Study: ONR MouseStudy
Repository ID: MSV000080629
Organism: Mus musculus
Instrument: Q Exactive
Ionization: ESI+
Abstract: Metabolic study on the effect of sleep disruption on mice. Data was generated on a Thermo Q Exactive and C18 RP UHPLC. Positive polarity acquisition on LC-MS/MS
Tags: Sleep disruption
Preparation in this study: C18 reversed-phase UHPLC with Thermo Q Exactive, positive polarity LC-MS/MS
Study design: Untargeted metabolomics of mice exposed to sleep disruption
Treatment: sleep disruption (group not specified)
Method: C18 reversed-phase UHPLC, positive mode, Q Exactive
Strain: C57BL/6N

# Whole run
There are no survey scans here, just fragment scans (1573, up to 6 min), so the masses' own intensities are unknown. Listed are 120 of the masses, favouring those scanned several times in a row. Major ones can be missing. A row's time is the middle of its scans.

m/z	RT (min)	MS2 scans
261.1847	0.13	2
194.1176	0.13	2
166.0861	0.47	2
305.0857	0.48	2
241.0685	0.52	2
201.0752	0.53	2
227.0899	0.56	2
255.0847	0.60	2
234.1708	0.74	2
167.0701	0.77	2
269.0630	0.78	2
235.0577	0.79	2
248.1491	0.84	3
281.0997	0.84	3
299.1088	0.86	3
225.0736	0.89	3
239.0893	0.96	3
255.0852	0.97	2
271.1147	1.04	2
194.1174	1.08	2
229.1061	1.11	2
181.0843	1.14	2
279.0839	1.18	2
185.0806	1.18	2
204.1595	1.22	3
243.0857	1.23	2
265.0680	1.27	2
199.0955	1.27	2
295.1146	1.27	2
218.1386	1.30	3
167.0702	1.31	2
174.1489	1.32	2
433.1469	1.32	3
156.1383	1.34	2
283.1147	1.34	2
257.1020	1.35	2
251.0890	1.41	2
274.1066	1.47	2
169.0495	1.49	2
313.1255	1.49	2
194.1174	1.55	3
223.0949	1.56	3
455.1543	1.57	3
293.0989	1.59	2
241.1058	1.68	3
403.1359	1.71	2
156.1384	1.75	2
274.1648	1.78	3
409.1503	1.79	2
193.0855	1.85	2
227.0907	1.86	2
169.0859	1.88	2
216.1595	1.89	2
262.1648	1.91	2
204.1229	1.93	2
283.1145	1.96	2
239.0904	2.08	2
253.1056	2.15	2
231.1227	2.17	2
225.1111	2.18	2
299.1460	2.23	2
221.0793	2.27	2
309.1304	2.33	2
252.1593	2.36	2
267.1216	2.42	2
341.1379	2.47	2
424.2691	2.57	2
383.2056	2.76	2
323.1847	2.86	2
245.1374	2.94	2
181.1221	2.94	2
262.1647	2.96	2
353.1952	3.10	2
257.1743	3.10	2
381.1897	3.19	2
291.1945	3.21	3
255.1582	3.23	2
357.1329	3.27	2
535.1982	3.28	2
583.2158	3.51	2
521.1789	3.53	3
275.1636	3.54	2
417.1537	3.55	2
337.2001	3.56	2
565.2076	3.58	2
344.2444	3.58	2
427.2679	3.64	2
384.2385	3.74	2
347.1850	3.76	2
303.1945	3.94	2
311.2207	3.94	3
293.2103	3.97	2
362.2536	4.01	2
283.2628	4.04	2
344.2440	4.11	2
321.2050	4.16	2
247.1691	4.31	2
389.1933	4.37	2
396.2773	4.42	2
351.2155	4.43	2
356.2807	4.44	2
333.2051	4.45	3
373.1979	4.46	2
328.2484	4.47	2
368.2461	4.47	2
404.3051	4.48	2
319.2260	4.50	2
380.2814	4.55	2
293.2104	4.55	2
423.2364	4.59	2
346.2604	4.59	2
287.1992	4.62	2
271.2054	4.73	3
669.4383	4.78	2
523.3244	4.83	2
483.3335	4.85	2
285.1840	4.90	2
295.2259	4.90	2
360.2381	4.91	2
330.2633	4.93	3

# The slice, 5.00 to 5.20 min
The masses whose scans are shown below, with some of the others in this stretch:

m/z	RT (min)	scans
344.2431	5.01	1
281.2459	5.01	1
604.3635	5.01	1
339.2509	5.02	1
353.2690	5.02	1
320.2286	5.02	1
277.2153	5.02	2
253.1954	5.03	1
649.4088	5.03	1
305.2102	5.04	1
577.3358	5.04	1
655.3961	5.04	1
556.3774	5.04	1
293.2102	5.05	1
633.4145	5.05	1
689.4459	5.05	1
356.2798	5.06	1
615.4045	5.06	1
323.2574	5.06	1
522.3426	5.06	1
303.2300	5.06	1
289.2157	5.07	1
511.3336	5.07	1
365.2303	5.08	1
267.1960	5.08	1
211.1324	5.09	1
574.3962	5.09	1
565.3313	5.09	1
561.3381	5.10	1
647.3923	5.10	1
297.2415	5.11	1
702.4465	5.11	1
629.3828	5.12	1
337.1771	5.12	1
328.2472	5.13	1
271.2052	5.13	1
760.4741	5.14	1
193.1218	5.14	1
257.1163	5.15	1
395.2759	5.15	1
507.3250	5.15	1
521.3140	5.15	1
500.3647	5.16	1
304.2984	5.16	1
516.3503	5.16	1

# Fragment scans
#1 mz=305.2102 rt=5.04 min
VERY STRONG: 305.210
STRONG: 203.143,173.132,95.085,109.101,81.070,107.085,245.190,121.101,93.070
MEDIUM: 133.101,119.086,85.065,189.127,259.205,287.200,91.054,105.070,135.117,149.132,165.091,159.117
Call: Composition C19H29O3+; not identified further.
Peak formulas, by exact mass: m/z 81.070 C6H9+; m/z 85.065 C5H9O+; m/z 91.054 C7H7+; m/z 93.070 C7H9+; m/z 95.085 C7H11+; m/z 105.070 C8H9+; m/z 107.085 C8H11+ (C11H18O3 lost); m/z 109.101 C8H13+ (C11H16O3 lost); m/z 119.086 C9H11+ (C10H18O3 lost); m/z 135.117 C10H15+ (C9H14O3 lost); m/z 149.132 C11H17+ (C8H12O3 lost); m/z 159.117 C12H15+ (C7H14O3 lost); m/z 165.091 C10H13O2+ (C9H16O lost); m/z 173.132 C13H17+ (C6H12O3 lost); m/z 189.127 C13H17O+ (C6H12O2 lost); m/z 203.143 C14H19O+ (C5H10O2 lost); m/z 245.190 C17H25O+ (C2H4O2 lost); m/z 259.205 C18H27O+ (CH2O2 lost); m/z 287.200 C19H27O2+ (H2O lost); m/z 305.210 C19H29O3+ (precursor)

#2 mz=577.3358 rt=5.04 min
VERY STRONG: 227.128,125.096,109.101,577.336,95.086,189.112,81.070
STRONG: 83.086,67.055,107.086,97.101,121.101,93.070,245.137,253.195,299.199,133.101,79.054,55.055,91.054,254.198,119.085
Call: By mass alone: 119.085 C9H11+, 109.101 C8H13+, 107.086 C8H11+, 97.101 C7H13+, 95.086 C7H11+, 93.070 C7H9+, 91.054 C7H7+, 83.086 C6H11+, 81.070 C6H9+, 79.054 C6H7+, 67.055 C5H7+, 55.055 C4H7+. Commonly read as 91.054 (benzyl or tropylium), though other structures fit. Formula candidates: C32H49O9+, score 0.22. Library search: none.

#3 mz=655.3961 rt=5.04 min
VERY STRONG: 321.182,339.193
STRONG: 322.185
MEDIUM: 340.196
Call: Best ion formula, uncertain: C40H56NaO6+.
Peak formulas, by exact mass: m/z 321.182 C20H26NaO2+

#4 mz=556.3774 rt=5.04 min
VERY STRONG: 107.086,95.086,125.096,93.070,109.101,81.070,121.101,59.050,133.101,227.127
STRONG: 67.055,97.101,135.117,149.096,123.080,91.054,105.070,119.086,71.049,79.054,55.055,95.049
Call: By mass alone: 135.117 C10H15+, 119.086 C9H11+, 109.101 C8H13+, 107.086 C8H11+, 105.070 C8H9+, 97.101 C7H13+, 95.086 C7H11+, 93.070 C7H9+, 91.054 C7H7+, 81.070 C6H9+, 79.054 C6H7+, 67.055 C5H7+, 59.050 C3H7O+, 55.055 C4H7+. Commonly read as 91.054 (benzyl or tropylium), though other structures fit. Formula candidates: C30H55NO6P+, score 0.20. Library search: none.

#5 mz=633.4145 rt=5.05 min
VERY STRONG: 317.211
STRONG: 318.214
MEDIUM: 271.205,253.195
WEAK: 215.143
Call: Composition C40H57O6+; not identified further. Likely class: Prenol lipids.
Peak formulas, by exact mass: m/z 253.195 C19H25+; m/z 271.205 C19H27O+; m/z 317.211 C20H29O3+

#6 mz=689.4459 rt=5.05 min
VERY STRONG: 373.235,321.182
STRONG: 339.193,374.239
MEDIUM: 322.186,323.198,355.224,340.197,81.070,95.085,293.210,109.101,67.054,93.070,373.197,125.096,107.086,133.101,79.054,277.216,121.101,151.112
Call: By mass alone: 109.101 C8H13+, 107.086 C8H11+, 95.085 C7H11+, 93.070 C7H9+, 81.070 C6H9+, 79.054 C6H7+, 67.054 C5H7+. Formula: undetermined. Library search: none.

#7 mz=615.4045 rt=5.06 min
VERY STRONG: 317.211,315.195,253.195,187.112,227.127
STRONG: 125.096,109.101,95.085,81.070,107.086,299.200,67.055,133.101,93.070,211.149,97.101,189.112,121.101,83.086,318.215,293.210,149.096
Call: Composition C40H55O5+; not identified further. This ion alone may not settle the call.
Peak formulas, by exact mass: m/z 67.055 C5H7+; m/z 81.070 C6H9+; m/z 83.086 C6H11+; m/z 93.070 C7H9+; m/z 95.085 C7H11+; m/z 97.101 C7H13+; m/z 107.086 C8H11+; m/z 109.101 C8H13+; m/z 125.096 C8H13O+; m/z 149.096 C10H13O+; m/z 187.112 C13H15O+; m/z 189.112 C9H17O4+; m/z 211.149 C16H19+; m/z 227.127 C12H19O4+; m/z 253.195 C19H25+; m/z 293.210 C18H29O3+; m/z 299.200 C20H27O2+; m/z 315.195 C20H27O3+; m/z 317.211 C20H29O3+

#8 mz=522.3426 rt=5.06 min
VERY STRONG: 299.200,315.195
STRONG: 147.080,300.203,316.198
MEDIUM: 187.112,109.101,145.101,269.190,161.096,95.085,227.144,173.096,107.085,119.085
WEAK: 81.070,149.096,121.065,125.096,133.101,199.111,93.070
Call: By mass alone: 145.101 C11H13+, 109.101 C8H13+, 95.085 C7H11+. Formula: undetermined. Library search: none.

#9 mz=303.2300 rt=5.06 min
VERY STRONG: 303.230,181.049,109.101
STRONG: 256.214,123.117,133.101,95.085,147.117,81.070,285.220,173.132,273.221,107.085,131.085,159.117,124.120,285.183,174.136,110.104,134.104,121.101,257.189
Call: Composition C20H31O2+; not identified further.
Peak formulas, by exact mass: m/z 81.070 C6H9+; m/z 95.085 C7H11+; m/z 107.085 C8H11+ (C12H20O2 lost); m/z 109.101 C8H13+ (C12H18O2 lost); m/z 123.117 C9H15+ (C11H16O2 lost); m/z 131.085 C10H11+ (C10H20O2 lost); m/z 147.117 C11H15+ (C9H16O2 lost); m/z 159.117 C12H15+ (C8H16O2 lost); m/z 173.132 C13H17+ (C7H14O2 lost); m/z 257.189 C18H25O+ (C2H6O lost); m/z 273.221 C19H29O+ (CH2O lost); m/z 285.220 C20H29O+ (H2O lost); m/z 303.230 C20H31O2+ (precursor)

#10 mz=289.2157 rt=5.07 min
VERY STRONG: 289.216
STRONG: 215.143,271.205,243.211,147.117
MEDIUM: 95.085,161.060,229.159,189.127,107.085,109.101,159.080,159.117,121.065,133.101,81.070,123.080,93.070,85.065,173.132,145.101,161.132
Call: Composition C19H29O2+; not identified further.
Peak formulas, by exact mass: m/z 81.070 C6H9+; m/z 85.065 C5H9O+; m/z 93.070 C7H9+ (C12H20O2 lost); m/z 95.085 C7H11+ (C12H18O2 lost); m/z 107.085 C8H11+ (C11H18O2 lost); m/z 109.101 C8H13+ (C11H16O2 lost); m/z 121.065 C8H9O+ (C11H20O lost); m/z 123.080 C8H11O+ (C11H18O lost); m/z 145.101 C11H13+ (C8H16O2 lost); m/z 147.117 C11H15+ (C8H14O2 lost); m/z 159.080 C11H11O+ (C8H18O lost); m/z 159.117 C12H15+ (C7H14O2 lost); m/z 161.060 C10H9O2+ (C9H20 lost); m/z 161.132 C12H17+ (C7H12O2 lost); m/z 173.132 C13H17+ (C6H12O2 lost); m/z 189.127 C13H17O+ (C6H12O lost); m/z 215.143 C15H19O+ (C4H10O lost); m/z 229.159 C16H21O+ (C3H8O lost); m/z 243.211 C18H27+ (CH2O2 lost); m/z 271.205 C19H27O+ (H2O lost); m/z 289.216 C19H29O2+ (precursor)

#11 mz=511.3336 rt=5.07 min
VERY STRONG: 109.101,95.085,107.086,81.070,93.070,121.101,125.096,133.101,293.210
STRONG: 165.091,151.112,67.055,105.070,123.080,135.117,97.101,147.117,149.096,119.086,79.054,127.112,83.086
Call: By mass alone: 147.117 C11H15+, 135.117 C10H15+, 119.086 C9H11+, 109.101 C8H13+, 107.086 C8H11+, 105.070 C8H9+, 97.101 C7H13+, 95.085 C7H11+, 93.070 C7H9+, 83.086 C6H11+, 81.070 C6H9+, 79.054 C6H7+, 67.055 C5H7+. Formula: undetermined. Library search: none.

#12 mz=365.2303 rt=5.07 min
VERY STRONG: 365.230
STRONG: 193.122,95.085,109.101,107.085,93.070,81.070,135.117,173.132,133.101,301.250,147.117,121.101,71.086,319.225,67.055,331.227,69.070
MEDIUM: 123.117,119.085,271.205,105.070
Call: Best ion formula, uncertain: C21H33O5+. This scan alone may not settle the call.
Peak formulas, by exact mass: m/z 67.055 C5H7+; m/z 69.070 C5H9+; m/z 71.086 C5H11+; m/z 81.070 C6H9+; m/z 93.070 C7H9+; m/z 95.085 C7H11+; m/z 105.070 C8H9+; m/z 107.085 C8H11+; m/z 109.101 C8H13+; m/z 119.085 C9H11+; m/z 123.117 C9H15+; m/z 135.117 C10H15+; m/z 147.117 C11H15+; m/z 173.132 C13H17+ (C8H16O5 lost); m/z 193.122 C12H17O2+ (C9H16O3 lost); m/z 271.205 C19H27O+ (C2H6O4 lost); m/z 319.225 C20H31O3+ (CH2O2 lost); m/z 365.230 C21H33O5+ (precursor)

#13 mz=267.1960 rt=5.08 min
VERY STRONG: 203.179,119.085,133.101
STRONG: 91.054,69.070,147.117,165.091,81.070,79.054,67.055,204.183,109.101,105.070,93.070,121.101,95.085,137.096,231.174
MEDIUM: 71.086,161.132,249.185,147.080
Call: Composition C16H27O3+; not identified further.
Peak formulas, by exact mass: m/z 67.055 C5H7+; m/z 69.070 C5H9+ (C11H18O3 lost); m/z 71.086 C5H11+ (C11H16O3 lost); m/z 79.054 C6H7+ (C10H20O3 lost); m/z 81.070 C6H9+ (C10H18O3 lost); m/z 91.054 C7H7+ (C9H20O3 lost); m/z 93.070 C7H9+ (C9H18O3 lost); m/z 95.085 C7H11+ (C9H16O3 lost); m/z 105.070 C8H9+ (C8H18O3 lost); m/z 109.101 C8H13+ (C8H14O3 lost); m/z 119.085 C9H11+ (C7H16O3 lost); m/z 137.096 C9H13O+ (C7H14O2 lost); m/z 147.117 C11H15+ (C5H12O3 lost); m/z 161.132 C12H17+ (C4H10O3 lost); m/z 165.091 C10H13O2+ (C6H14O lost); m/z 203.179 C15H23+ (CH2O2 + H2O lost); m/z 231.174 C16H23O+ (2 H2O lost); m/z 249.185 C16H25O2+ (H2O lost)

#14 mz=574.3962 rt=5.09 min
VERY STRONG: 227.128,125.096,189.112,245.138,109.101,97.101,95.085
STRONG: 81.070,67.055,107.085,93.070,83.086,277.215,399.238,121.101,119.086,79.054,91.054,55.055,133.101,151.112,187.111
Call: Likely formula C30H52O9 ([M+NH4]+, ion C30H56NO9+).
Peak formulas, by exact mass: m/z 55.055 C4H7+; m/z 67.055 C5H7+; m/z 79.054 C6H7+; m/z 81.070 C6H9+; m/z 83.086 C6H11+; m/z 91.054 C7H7+; m/z 93.070 C7H9+; m/z 95.085 C7H11+; m/z 97.101 C7H13+; m/z 107.085 C8H11+; m/z 109.101 C8H13+; m/z 119.086 C9H11+; m/z 125.096 C8H13O+; m/z 151.112 C10H15O+; m/z 187.111 C13H15O+; m/z 189.112 C9H17O4+; m/z 227.128 C12H19O4+; m/z 245.138 C12H21O5+; m/z 277.215 C18H29O2+; m/z 399.238 C21H35O7+ (C9H21NO2 lost)

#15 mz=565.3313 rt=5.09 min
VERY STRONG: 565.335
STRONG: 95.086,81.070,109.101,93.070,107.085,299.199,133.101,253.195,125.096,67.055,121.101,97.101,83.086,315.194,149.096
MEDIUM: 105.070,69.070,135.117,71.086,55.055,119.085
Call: By mass alone: 135.117 C10H15+, 119.085 C9H11+, 109.101 C8H13+, 107.085 C8H11+, 105.070 C8H9+, 97.101 C7H13+, 95.086 C7H11+, 93.070 C7H9+, 83.086 C6H11+, 81.070 C6H9+, 71.086 C5H11+, 69.070 C5H9+, 67.055 C5H7+, 55.055 C4H7+. Formula candidates: C38H45O4+, score 0.14. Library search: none. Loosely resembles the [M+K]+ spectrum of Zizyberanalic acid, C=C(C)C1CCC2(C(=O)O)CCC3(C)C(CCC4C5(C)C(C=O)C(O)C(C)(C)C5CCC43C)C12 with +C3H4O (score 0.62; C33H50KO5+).

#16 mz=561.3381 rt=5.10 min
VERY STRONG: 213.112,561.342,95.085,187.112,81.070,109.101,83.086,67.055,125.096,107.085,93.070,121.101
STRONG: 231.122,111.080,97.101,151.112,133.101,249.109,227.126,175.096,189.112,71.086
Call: By mass alone: 109.101 C8H13+, 107.085 C8H11+, 97.101 C7H13+, 95.085 C7H11+, 93.070 C7H9+, 83.086 C6H11+, 81.070 C6H9+, 71.086 C5H11+, 67.055 C5H7+. Formula candidates: C32H49O8+, score 0.10; C27H49N2O10+, score 0.08. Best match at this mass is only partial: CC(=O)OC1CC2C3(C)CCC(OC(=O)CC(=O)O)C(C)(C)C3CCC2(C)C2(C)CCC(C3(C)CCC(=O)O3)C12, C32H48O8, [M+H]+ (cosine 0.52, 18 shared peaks).

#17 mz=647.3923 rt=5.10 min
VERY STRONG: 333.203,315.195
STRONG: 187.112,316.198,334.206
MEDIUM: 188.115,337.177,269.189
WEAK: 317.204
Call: Best ion formula, uncertain: C40H55O7+. This ion alone may not settle the call.

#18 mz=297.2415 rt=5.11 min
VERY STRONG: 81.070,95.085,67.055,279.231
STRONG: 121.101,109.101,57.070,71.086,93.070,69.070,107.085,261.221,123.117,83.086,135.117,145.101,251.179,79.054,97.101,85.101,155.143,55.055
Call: Tentatively the lipid FA 18:1;O2 (C18H34O4, [M+H-H2O]+).
Peak formulas, by exact mass: m/z 55.055 C4H7+; m/z 57.070 C4H9+; m/z 67.055 C5H7+; m/z 69.070 C5H9+; m/z 71.086 C5H11+; m/z 79.054 C6H7+; m/z 81.070 C6H9+; m/z 83.086 C6H11+; m/z 85.101 C6H13+; m/z 93.070 C7H9+; m/z 95.085 C7H11+; m/z 97.101 C7H13+; m/z 107.085 C8H11+ (C10H22O3 lost); m/z 109.101 C8H13+ (C10H20O3 lost); m/z 123.117 C9H15+ (C9H18O3 lost); m/z 135.117 C10H15+ (C8H18O3 lost); m/z 145.101 C11H13+; m/z 155.143 C10H19O+ (C8H14O2 lost); m/z 261.221 C18H29O+ (2 H2O lost); m/z 279.231 C18H31O2+ (H2O lost)

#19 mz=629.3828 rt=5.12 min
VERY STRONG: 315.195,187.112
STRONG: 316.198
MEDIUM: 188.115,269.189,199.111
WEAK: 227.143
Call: Composition C40H53O6+; not identified further. Likely class: Prenol lipids.
Peak formulas, by exact mass: m/z 187.112 C13H15O+; m/z 199.111 C14H15O+; m/z 269.189 C19H25O+; m/z 315.195 C20H27O3+

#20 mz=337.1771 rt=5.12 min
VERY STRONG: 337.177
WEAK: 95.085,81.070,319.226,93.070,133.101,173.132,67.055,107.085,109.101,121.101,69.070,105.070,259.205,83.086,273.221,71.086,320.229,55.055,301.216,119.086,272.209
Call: Likely formula C20H26O3 ([M+Na]+, ion C20H26NaO3+).
Peak formulas, by exact mass: m/z 55.055 C4H7+; m/z 67.055 C5H7+; m/z 69.070 C5H9+; m/z 71.086 C5H11+; m/z 81.070 C6H9+; m/z 83.086 C6H11+; m/z 93.070 C7H9+; m/z 95.085 C7H11+; m/z 105.070 C8H9+; m/z 107.085 C8H11+; m/z 109.101 C8H13+; m/z 119.086 C9H11+; m/z 173.132 C13H17+ (C7H9NaO3 lost); m/z 337.177 C20H26NaO3+ (precursor)

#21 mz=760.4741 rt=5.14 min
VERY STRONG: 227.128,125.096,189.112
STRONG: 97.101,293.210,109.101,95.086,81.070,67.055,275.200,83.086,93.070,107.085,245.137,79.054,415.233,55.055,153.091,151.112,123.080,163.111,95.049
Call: By mass alone: 109.101 C8H13+, 107.085 C8H11+, 97.101 C7H13+, 95.086 C7H11+, 93.070 C7H9+, 83.086 C6H11+, 81.070 C6H9+, 79.054 C6H7+, 67.055 C5H7+, 55.055 C4H7+. Formula: undetermined. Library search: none.

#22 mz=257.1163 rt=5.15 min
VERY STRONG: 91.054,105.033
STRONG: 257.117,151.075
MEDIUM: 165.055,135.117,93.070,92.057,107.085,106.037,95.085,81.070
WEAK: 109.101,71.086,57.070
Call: Likely formula C16H16O3 ([M+H]+, ion C16H17O3+).
Peak formulas, by exact mass: m/z 81.070 C6H9+ (C10H8O3 lost); m/z 91.054 C7H7+ (C9H10O3 lost); m/z 93.070 C7H9+ (C9H8O3 lost); m/z 95.085 C7H11+ (C9H6O3 lost); m/z 105.033 C7H5O+ (C9H12O2 lost); m/z 107.085 C8H11+ (C8H6O3 lost); m/z 151.075 C9H11O2+ (C7H6O lost); m/z 165.055 C9H9O3+ (C7H8 lost); m/z 257.117 C16H17O3+ (precursor)

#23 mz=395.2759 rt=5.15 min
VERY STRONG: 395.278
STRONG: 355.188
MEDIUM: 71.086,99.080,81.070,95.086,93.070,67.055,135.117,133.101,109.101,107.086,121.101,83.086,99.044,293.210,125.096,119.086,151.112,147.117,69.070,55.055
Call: Best ion formula, uncertain: C23H39O5+.
Peak formulas, by exact mass: m/z 55.055 C4H7+; m/z 67.055 C5H7+; m/z 69.070 C5H9+; m/z 71.086 C5H11+; m/z 81.070 C6H9+; m/z 83.086 C6H11+; m/z 93.070 C7H9+; m/z 95.086 C7H11+; m/z 99.044 C5H7O2+; m/z 99.080 C6H11O+; m/z 107.086 C8H11+; m/z 109.101 C8H13+; m/z 119.086 C9H11+; m/z 125.096 C8H13O+; m/z 135.117 C10H15+; m/z 147.117 C11H15+; m/z 151.112 C10H15O+; m/z 293.210 C18H29O3+ (C5H10O2 lost); m/z 395.278 C23H39O5+ (precursor)

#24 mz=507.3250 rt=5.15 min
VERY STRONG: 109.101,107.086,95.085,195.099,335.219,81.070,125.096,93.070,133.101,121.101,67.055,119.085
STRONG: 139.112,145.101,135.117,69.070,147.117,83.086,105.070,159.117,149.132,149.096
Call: By mass alone: 159.117 C12H15+, 149.132 C11H17+, 147.117 C11H15+, 145.101 C11H13+, 135.117 C10H15+, 119.085 C9H11+, 109.101 C8H13+, 107.086 C8H11+, 105.070 C8H9+, 95.085 C7H11+, 93.070 C7H9+, 83.086 C6H11+, 81.070 C6H9+, 69.070 C5H9+, 67.055 C5H7+. Formula candidates: C24H47N2O9+, score 0.09. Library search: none.

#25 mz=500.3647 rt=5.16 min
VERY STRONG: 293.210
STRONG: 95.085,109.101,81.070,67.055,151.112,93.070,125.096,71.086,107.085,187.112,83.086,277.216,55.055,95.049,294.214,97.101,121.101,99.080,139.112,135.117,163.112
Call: By mass alone: 135.117 C10H15+, 109.101 C8H13+, 107.085 C8H11+, 97.101 C7H13+, 95.085 C7H11+, 93.070 C7H9+, 83.086 C6H11+, 81.070 C6H9+, 71.086 C5H11+, 67.055 C5H7+, 55.055 C4H7+. Formula: undetermined. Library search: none.

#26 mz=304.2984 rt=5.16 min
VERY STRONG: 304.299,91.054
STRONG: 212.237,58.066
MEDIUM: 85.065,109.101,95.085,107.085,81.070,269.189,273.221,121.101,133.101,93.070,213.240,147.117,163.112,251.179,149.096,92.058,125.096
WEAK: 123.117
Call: Composition C21H38N+; not identified further. This scan alone may not settle the call.
Peak formulas, by exact mass: m/z 58.066 C3H8N+; m/z 81.070 C6H9+; m/z 91.054 C7H7+; m/z 93.070 C7H9+; m/z 95.085 C7H11+; m/z 107.085 C8H11+ (C13H27N lost); m/z 109.101 C8H13+ (C13H25N lost); m/z 123.117 C9H15+ (C12H23N lost); m/z 147.117 C11H15+ (C10H23N lost); m/z 212.237 C14H30N+ (C7H8 lost); m/z 304.299 C21H38N+ (precursor)

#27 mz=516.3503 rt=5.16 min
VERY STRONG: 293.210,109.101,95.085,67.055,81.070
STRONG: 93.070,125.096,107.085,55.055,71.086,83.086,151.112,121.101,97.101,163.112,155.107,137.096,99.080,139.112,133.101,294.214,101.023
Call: By mass alone: 109.101 C8H13+, 107.085 C8H11+, 101.023 C4H5O3+, 97.101 C7H13+, 95.085 C7H11+, 93.070 C7H9+, 83.086 C6H11+, 81.070 C6H9+, 71.086 C5H11+, 67.055 C5H7+, 55.055 C4H7+. Formula candidates: C27H50NO8+, score 0.26. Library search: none. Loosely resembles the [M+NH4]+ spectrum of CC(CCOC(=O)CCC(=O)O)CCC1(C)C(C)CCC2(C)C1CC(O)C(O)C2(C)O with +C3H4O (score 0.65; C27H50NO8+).

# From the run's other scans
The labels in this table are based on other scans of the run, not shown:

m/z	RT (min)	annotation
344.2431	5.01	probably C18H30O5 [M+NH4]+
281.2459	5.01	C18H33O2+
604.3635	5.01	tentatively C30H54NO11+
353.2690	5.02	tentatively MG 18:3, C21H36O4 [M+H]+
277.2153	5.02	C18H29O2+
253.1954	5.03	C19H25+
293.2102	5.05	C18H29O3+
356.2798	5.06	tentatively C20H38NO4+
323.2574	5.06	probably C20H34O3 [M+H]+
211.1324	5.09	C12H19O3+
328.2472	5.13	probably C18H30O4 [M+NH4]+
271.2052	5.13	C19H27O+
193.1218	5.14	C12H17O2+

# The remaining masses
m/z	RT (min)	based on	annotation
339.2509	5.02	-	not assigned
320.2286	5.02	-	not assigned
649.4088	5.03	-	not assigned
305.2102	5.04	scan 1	C19H29O3+
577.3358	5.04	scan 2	not assigned
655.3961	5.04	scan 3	tentatively C40H56NaO6+
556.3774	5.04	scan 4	not assigned
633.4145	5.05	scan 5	C40H57O6+
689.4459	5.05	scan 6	not assigned
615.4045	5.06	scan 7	probably C40H55O5+
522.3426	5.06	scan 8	not assigned
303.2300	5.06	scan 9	C20H31O2+
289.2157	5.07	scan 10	C19H29O2+
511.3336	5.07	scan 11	not assigned
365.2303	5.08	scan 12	tentatively C21H33O5+
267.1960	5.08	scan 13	C16H27O3+
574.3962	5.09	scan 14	probably C30H52O9 [M+NH4]+
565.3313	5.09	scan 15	not assigned
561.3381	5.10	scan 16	not assigned
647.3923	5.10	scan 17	tentatively C40H55O7+
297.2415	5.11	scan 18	tentatively FA 18:1;O2, C18H34O4 [M+H-H2O]+
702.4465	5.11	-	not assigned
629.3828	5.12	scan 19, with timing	probably [2M+H]+ of the molecule that gives 337.1771 (C20H26O3)
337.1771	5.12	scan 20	probably C20H26O3 [M+Na]+
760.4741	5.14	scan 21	not assigned
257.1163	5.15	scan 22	probably C16H16O3 [M+H]+
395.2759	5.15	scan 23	tentatively C23H39O5+
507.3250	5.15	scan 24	not assigned
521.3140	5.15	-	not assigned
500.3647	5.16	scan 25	not assigned
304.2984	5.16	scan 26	probably C21H38N+
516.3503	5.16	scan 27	not assigned

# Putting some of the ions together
- At 5.12 min, 2 masses probably come from one molecule, C20H26O3: 337.1771 [M+Na]+ and 629.3828 [2M+H]+.